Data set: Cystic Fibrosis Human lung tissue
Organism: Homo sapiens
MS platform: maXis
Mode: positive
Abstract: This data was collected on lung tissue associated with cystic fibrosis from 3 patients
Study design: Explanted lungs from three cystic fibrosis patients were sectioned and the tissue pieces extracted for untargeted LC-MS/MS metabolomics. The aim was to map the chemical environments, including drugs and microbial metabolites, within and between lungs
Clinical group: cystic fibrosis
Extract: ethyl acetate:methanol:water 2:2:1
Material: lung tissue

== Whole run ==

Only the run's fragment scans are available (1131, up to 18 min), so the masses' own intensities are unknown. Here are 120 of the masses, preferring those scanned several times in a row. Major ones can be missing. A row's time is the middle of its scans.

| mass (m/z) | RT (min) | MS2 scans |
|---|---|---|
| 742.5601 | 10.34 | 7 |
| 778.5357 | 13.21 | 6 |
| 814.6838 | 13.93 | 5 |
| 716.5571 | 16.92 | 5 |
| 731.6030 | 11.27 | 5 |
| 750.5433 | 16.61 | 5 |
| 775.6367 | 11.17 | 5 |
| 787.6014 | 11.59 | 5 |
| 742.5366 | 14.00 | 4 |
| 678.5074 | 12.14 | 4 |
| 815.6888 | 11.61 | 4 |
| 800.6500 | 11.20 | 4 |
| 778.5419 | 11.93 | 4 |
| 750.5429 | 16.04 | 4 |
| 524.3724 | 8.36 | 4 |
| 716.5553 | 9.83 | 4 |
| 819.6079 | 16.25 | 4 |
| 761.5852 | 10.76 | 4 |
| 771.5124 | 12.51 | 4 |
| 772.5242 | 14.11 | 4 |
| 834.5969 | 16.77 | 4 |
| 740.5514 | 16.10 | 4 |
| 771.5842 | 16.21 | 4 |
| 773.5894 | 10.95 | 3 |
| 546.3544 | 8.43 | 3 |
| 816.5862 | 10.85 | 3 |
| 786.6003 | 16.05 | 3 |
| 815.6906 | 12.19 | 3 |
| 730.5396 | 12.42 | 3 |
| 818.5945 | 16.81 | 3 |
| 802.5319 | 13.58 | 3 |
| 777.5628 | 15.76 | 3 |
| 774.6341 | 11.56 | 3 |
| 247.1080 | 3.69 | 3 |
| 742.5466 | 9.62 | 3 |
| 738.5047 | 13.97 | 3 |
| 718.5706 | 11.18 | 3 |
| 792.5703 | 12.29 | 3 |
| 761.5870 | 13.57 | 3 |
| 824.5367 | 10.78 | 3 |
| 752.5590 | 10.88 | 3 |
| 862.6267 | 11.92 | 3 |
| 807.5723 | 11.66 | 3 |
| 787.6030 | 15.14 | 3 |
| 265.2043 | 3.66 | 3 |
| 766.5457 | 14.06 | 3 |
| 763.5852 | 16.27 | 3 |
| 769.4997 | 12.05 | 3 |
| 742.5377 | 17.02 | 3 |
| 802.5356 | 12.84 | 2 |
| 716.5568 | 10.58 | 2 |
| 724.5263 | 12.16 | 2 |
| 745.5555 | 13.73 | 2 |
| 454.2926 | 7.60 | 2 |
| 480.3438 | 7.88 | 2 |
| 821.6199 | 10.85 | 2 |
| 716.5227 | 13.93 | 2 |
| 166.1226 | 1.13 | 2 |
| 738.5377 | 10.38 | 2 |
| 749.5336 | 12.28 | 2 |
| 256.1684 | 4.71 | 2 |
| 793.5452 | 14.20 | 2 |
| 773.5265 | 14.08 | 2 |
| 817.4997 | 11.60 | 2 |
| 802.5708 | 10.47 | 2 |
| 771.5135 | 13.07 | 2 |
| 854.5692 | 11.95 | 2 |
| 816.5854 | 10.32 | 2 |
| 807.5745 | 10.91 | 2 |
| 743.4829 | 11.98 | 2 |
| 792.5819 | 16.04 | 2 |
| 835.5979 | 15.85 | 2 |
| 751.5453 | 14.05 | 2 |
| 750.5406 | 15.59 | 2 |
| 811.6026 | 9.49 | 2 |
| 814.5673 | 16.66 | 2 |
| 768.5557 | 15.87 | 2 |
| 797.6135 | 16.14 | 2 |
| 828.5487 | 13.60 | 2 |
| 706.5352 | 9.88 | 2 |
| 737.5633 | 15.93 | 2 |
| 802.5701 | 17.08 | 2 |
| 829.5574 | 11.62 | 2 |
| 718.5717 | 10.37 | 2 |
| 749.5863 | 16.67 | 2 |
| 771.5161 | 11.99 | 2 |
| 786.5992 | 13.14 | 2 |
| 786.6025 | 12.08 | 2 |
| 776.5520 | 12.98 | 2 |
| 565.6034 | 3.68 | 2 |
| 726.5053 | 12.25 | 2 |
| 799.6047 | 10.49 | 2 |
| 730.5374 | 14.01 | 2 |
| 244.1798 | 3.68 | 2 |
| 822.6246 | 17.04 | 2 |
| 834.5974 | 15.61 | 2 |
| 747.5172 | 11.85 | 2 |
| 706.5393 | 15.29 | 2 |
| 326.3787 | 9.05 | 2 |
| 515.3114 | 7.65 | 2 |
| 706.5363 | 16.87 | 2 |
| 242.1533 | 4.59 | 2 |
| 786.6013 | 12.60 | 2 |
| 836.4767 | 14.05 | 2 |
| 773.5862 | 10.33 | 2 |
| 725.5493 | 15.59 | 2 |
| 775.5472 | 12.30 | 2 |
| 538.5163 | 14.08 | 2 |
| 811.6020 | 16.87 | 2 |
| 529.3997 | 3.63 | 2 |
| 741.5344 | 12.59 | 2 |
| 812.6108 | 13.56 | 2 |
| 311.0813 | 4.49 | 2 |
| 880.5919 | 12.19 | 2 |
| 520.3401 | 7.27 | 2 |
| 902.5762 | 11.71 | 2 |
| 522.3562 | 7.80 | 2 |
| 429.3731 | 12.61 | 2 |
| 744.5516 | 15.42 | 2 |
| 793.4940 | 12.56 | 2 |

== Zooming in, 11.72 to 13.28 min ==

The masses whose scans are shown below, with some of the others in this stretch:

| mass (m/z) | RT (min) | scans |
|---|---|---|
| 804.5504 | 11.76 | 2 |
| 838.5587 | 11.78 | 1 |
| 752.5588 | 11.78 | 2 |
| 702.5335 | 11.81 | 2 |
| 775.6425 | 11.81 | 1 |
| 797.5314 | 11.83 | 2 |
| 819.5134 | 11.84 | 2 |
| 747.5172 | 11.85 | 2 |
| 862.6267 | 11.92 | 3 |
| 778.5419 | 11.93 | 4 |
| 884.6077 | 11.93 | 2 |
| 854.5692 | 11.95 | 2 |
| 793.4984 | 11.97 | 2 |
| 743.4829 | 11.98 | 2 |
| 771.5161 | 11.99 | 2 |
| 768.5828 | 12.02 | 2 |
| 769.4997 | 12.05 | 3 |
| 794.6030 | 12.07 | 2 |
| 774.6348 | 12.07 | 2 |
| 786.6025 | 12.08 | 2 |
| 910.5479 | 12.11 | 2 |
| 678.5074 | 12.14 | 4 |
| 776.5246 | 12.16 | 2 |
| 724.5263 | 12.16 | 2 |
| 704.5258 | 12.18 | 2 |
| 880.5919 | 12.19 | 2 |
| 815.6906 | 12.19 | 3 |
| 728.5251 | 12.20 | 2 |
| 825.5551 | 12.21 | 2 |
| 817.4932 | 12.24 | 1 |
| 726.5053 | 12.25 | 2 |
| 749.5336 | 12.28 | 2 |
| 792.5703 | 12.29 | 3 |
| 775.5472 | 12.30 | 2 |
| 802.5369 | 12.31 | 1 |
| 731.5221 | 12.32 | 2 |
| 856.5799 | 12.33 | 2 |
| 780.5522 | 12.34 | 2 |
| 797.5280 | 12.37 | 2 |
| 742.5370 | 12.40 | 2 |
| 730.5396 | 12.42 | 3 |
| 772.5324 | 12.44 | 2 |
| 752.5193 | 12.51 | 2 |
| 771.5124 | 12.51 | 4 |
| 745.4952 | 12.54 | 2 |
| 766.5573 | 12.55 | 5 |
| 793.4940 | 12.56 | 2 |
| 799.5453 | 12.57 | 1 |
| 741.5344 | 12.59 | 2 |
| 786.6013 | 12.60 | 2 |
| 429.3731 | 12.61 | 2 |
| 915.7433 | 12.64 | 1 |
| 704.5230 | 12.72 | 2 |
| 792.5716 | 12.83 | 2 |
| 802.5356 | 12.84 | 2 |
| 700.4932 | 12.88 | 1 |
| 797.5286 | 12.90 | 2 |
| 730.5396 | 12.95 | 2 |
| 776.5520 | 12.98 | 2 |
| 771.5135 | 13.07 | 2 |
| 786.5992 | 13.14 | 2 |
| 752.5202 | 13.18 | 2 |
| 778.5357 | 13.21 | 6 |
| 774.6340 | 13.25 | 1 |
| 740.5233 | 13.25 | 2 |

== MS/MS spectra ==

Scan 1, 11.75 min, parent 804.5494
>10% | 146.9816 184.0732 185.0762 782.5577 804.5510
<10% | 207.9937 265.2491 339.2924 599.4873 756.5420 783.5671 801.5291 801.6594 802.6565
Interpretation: Likely formula C46H78NO8P ([M+H]+, ion C46H79NO8P+). This scan alone may not settle the call. Confidence 0.81.

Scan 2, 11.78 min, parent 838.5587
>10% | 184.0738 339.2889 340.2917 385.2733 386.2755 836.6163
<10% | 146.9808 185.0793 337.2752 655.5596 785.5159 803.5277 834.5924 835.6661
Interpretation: Composition C46H81NO10P+; not identified further. Confidence 0.95. Class: Glycerophospholipids.
Peaks: 803.5277 C46H76O9P+ (loss of H2O + NH3); 785.5159 C46H74O8P+ (loss of 2 H2O + NH3); 339.2889 C21H39O3+; 337.2752 C21H37O3+

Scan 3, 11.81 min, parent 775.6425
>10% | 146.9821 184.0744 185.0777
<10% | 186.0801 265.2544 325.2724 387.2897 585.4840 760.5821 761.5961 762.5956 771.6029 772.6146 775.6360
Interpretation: Probably PC O-36:1, C44H88NO7P, as [M+H]+. What was isolated is the M+1 isotope of that ion. Confidence 0.81.

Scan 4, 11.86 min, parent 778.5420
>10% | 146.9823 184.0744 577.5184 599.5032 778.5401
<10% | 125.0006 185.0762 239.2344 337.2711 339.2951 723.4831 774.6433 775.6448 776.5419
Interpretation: Tentatively the lipid PC 36:6 (C44H76NO8P, [M+H]+). This scan alone may not settle the call. Confidence 0.56.
Peaks: 778.5401 C44H77NO8P+ (precursor); 599.5032 C39H67O4+; 577.5184 C37H69O4+; 337.2711 C21H37O3+

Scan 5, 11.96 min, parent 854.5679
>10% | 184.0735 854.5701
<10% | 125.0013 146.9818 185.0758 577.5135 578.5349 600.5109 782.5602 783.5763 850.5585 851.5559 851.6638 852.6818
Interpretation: Lipid PC 42:10 (C50H80NO8P, [M+H]+); chains and positions are not fixed. Confidence 0.90.

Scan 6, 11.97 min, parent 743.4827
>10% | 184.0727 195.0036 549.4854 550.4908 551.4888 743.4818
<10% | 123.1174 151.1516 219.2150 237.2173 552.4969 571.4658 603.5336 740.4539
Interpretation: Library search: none. Tentative formulas, best first: C38H73NaO10P+ 0.16; C37H72KN2O10+ 0.09.

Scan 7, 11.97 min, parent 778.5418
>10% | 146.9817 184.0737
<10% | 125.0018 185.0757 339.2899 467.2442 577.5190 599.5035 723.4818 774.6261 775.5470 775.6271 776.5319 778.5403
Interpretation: Tentative composition C44H77NO8P+. This scan alone may not settle the call. Confidence 0.61.
Peaks: 778.5403 C44H77NO8P+ (precursor); 599.5035 C39H67O4+; 577.5190 C37H69O4+

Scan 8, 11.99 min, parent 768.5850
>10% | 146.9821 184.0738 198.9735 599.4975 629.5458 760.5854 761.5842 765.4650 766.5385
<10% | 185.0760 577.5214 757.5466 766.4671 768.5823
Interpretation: Tentative composition C44H83NO7P+. Confidence 0.66. Class: Glycerophospholipids.
Peaks: 768.5823 C44H83NO7P+ (precursor); 577.5214 C37H69O4+

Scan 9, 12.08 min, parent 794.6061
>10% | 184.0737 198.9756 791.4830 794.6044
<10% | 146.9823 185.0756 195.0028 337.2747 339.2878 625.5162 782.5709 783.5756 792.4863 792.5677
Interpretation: Likely formula C46H84NO7P ([M+H]+, ion C46H85NO7P+). Confidence 0.97. Class: Glycerophospholipids.
Peaks: 794.6044 C46H85NO7P+ (precursor); 339.2878 C21H39O3+; 337.2747 C21H37O3+

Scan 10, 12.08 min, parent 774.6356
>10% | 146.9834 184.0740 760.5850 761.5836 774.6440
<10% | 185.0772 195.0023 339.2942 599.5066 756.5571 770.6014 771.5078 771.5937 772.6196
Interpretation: Likely formula C44H88NO7P ([M+H]+, ion C44H89NO7P+). Confidence 0.95.

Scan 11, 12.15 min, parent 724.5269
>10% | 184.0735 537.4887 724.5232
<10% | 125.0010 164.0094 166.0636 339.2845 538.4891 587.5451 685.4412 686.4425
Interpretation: Tentative composition C39H76NNaO7P+. Another ion of the same compound would help confirm this. Confidence 0.65.

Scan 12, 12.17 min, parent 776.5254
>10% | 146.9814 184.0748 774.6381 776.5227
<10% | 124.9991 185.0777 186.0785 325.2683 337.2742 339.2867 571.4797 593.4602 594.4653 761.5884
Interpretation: Tentatively the lipid PC 36:7 (C44H74NO8P, [M+H]+). This scan alone may not settle the call. Confidence 0.64.
Peaks: 776.5227 C44H75NO8P+ (precursor); 339.2867 C21H39O3+; 337.2742 C21H37O3+

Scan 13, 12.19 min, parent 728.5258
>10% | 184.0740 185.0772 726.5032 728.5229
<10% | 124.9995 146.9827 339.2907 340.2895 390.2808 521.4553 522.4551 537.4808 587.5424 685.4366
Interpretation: Tentative composition C40H75NO8P+. This scan alone may not settle the call. Confidence 0.65.
Peaks: 728.5229 C40H75NO8P+ (precursor); 339.2907 C21H39O3+

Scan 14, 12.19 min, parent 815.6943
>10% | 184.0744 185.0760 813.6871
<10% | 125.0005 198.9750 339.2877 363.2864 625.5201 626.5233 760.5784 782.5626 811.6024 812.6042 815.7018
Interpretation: Probably SM 42:1;O2, C47H95N2O6P, as [M+H]+. Confidence 0.76.
Peaks: 815.7018 C47H96N2O6P+ (precursor); 339.2877 C21H39O3+

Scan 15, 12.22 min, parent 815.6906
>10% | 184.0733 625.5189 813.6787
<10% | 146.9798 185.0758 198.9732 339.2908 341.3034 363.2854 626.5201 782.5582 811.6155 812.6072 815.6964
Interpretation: Probably SM 42:2;O2, C47H93N2O6P, as [M+H]+. What was isolated is the M+2 isotope of that ion. Confidence 0.83.

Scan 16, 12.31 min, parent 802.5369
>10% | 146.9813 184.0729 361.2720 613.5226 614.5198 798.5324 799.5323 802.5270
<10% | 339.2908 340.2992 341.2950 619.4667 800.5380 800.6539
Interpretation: Lipid PC 38:8 (C46H76NO8P, [M+H]+); chains and positions are not fixed. Confidence 0.98.
Peaks: 613.5226 C40H69O4+; 361.2720 C23H37O3+; 340.2992 C24H38N+; 339.2908 C21H39O3+

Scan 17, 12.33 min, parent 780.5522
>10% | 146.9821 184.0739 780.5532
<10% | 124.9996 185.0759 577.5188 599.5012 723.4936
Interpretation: Tentative composition C42H80NNaO8P+. Confidence 0.62.

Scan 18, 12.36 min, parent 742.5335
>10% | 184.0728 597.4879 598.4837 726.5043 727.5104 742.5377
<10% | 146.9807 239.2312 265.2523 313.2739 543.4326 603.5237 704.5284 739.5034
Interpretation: Tentative composition C41H77NO8P+.
Peaks: 742.5377 C41H77NO8P+ (precursor); 726.5043 C40H73NO8P+ (loss of CH4); 704.5284 C38H75NO8P+ (loss of C3H2); 313.2739 C19H37O3+; 265.2523 C18H33O+

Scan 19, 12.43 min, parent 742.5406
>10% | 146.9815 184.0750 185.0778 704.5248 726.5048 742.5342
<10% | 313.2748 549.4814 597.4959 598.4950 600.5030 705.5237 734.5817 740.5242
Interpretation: Tentative composition C41H77NO8P+.
Peaks: 742.5342 C41H77NO8P+ (precursor); 726.5048 C40H73NO8P+ (loss of CH4); 704.5248 C38H75NO8P+ (loss of C3H2); 598.4950 C35H69NO4P+; 313.2748 C19H37O3+

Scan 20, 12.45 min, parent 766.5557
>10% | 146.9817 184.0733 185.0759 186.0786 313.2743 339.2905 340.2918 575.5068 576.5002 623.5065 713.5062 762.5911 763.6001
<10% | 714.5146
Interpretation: Tentative composition C40H81NO10P+. Confidence 0.58.
Peaks: 713.5062 C40H74O8P+ (loss of 2 H2O + NH3); 575.5068 C37H67O4+; 339.2905 C21H39O3+; 313.2743 C19H37O3+

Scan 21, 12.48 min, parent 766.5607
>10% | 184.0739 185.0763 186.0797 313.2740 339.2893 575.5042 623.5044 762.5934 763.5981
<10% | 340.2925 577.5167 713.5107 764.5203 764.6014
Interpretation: Tentative composition C40H81NO10P+. Confidence 0.58.
Peaks: 713.5107 C40H74O8P+ (loss of 2 H2O + NH3); 575.5042 C37H67O4+; 339.2893 C21H39O3+; 313.2740 C19H37O3+

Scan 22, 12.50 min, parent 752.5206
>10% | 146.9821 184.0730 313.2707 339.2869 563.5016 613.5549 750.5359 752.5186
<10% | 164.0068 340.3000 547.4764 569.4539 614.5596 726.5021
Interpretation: Tentative composition C40H76NNaO8P+. Confidence 0.73.
Peaks: 752.5186 C40H76NNaO8P+ (precursor); 613.5549 C39H74NaO3+; 547.4764 C35H63O4+; 164.0068 C2H8NNaO4P+

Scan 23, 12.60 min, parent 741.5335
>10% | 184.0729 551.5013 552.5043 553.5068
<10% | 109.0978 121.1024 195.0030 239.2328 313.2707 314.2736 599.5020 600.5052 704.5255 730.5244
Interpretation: Tentative composition C41H75NO8P+.

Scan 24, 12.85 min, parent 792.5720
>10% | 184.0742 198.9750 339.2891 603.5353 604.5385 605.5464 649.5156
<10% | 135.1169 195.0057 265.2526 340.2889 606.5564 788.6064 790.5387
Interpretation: Tentative composition C42H83NO10P+. Confidence 0.85. Class: Glycerophospholipids. This scan alone may not settle the call.
Peaks: 649.5156 C36H74O7P+; 606.5564 C35H77NO4P+; 603.5353 C39H71O4+; 339.2891 C21H39O3+; 265.2526 C18H33O+; 135.1169 C10H15+

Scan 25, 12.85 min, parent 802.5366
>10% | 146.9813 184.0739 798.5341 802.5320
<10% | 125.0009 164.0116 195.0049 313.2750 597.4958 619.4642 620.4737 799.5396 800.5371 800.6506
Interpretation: Tentative composition C44H78NNaO8P+. This scan alone may not settle the call. Confidence 0.78.
Peaks: 802.5320 C44H78NNaO8P+ (precursor); 313.2750 C19H37O3+

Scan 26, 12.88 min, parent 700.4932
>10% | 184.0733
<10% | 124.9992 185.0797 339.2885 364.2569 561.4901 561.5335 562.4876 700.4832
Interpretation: phosphatidylcholine; PC 30:3; C38H70NO8P; [M+H]+.
Peaks: 339.2885 C21H39O3+

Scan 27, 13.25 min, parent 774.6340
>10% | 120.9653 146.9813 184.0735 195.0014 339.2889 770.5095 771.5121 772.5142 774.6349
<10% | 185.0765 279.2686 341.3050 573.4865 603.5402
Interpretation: Probably PC O-36:1, C44H88NO7P, as [M+H]+.

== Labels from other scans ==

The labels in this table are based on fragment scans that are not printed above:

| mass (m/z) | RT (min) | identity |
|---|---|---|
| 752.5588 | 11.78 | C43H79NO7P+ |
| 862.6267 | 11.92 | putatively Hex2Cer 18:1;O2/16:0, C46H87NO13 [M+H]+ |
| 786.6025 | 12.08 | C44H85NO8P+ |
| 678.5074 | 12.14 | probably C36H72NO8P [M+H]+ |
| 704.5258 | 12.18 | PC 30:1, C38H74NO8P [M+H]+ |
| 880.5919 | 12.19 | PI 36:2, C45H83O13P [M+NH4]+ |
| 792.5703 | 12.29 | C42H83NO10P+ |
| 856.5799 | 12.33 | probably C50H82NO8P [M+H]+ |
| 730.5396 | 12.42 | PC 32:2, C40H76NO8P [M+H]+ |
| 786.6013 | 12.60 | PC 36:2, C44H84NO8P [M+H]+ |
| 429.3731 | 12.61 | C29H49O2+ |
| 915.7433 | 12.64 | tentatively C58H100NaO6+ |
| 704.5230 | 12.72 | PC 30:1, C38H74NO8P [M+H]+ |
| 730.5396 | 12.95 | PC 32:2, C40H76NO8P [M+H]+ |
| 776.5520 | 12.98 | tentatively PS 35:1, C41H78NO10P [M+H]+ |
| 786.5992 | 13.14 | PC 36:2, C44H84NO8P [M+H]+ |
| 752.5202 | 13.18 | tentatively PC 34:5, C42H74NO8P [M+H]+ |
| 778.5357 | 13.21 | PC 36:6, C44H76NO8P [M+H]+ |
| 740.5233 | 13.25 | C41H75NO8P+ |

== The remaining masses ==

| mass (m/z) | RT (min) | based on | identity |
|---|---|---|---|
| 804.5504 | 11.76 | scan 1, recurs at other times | probably C46H78NO8P [M+H]+ (perhaps background, or a peak's tail) |
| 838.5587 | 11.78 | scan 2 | C46H81NO10P+ |
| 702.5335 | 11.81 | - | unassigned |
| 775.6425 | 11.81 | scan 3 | perhaps an isotope peak of C44H89NO7P+ |
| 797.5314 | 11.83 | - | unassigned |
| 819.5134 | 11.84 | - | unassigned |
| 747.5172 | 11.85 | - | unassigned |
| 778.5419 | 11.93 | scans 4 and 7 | tentatively PC 36:6, C44H76NO8P [M+H]+ |
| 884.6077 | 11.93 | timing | probably [M+Na]+ of the molecule that gives 862.6267 (putatively Hex2Cer 18:1;O2/16:0) |
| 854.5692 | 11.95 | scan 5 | PC 42:10, C50H80NO8P [M+H]+ |
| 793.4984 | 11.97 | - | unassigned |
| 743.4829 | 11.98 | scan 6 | unassigned |
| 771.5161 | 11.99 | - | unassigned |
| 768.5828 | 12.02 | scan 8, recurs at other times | tentatively C44H83NO7P+ (perhaps background, or a peak's tail) |
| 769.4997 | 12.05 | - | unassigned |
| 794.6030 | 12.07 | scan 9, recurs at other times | probably C46H84NO7P [M+H]+ (perhaps background, or a peak's tail) |
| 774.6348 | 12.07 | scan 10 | probably C44H88NO7P [M+H]+ |
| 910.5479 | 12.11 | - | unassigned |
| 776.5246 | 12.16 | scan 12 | tentatively PC 36:7, C44H74NO8P [M+H]+ |
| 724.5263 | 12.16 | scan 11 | tentatively C39H76NNaO7P+ |
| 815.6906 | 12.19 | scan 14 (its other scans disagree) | likely SM 42:1;O2, C47H95N2O6P [M+H]+ |
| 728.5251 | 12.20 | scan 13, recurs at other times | tentatively C40H75NO8P+ (perhaps background, or a peak's tail) |
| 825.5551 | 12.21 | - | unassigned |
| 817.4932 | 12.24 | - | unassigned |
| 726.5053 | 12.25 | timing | probably [M+Na]+ of the molecule that gives 704.5258 (PC 30:1) |
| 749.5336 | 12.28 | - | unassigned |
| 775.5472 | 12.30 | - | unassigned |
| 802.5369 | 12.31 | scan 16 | PC 38:8, C46H76NO8P [M+H]+ |
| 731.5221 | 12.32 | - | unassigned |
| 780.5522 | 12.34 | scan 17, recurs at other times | tentatively C42H80NNaO8P+ (perhaps background, or a peak's tail) |
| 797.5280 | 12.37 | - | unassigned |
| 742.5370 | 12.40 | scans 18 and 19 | tentatively C41H77NO8P+ |
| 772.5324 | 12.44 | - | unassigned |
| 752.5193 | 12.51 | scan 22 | tentatively C40H76NNaO8P+ |
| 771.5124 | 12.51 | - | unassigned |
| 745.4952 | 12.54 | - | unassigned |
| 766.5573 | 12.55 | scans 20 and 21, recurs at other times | tentatively C40H81NO10P+ (perhaps background, or a peak's tail) |
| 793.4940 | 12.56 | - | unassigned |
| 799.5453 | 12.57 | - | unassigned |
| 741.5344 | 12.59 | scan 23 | perhaps an isotope peak of C41H75NO8P+ |
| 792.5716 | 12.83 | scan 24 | tentatively C42H83NO10P+ |
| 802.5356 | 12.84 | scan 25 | tentatively C44H78NNaO8P+ |
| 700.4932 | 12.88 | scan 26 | PC 30:3, C38H70NO8P [M+H]+ |
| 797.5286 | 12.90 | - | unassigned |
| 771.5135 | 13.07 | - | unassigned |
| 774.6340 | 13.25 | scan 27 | likely PC O-36:1, C44H88NO7P [M+H]+ |

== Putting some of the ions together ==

- At 11.92 min, 2 masses probably come from one molecule, putatively Hex2Cer 18:1;O2/16:0 (C46H87NO13): 862.6267 [M+H]+ and 884.6077 [M+Na]+.
- At 12.18 min, 2 masses probably come from one molecule, PC 30:1 (C38H74NO8P): 704.5258 [M+H]+ and 726.5053 [M+Na]+.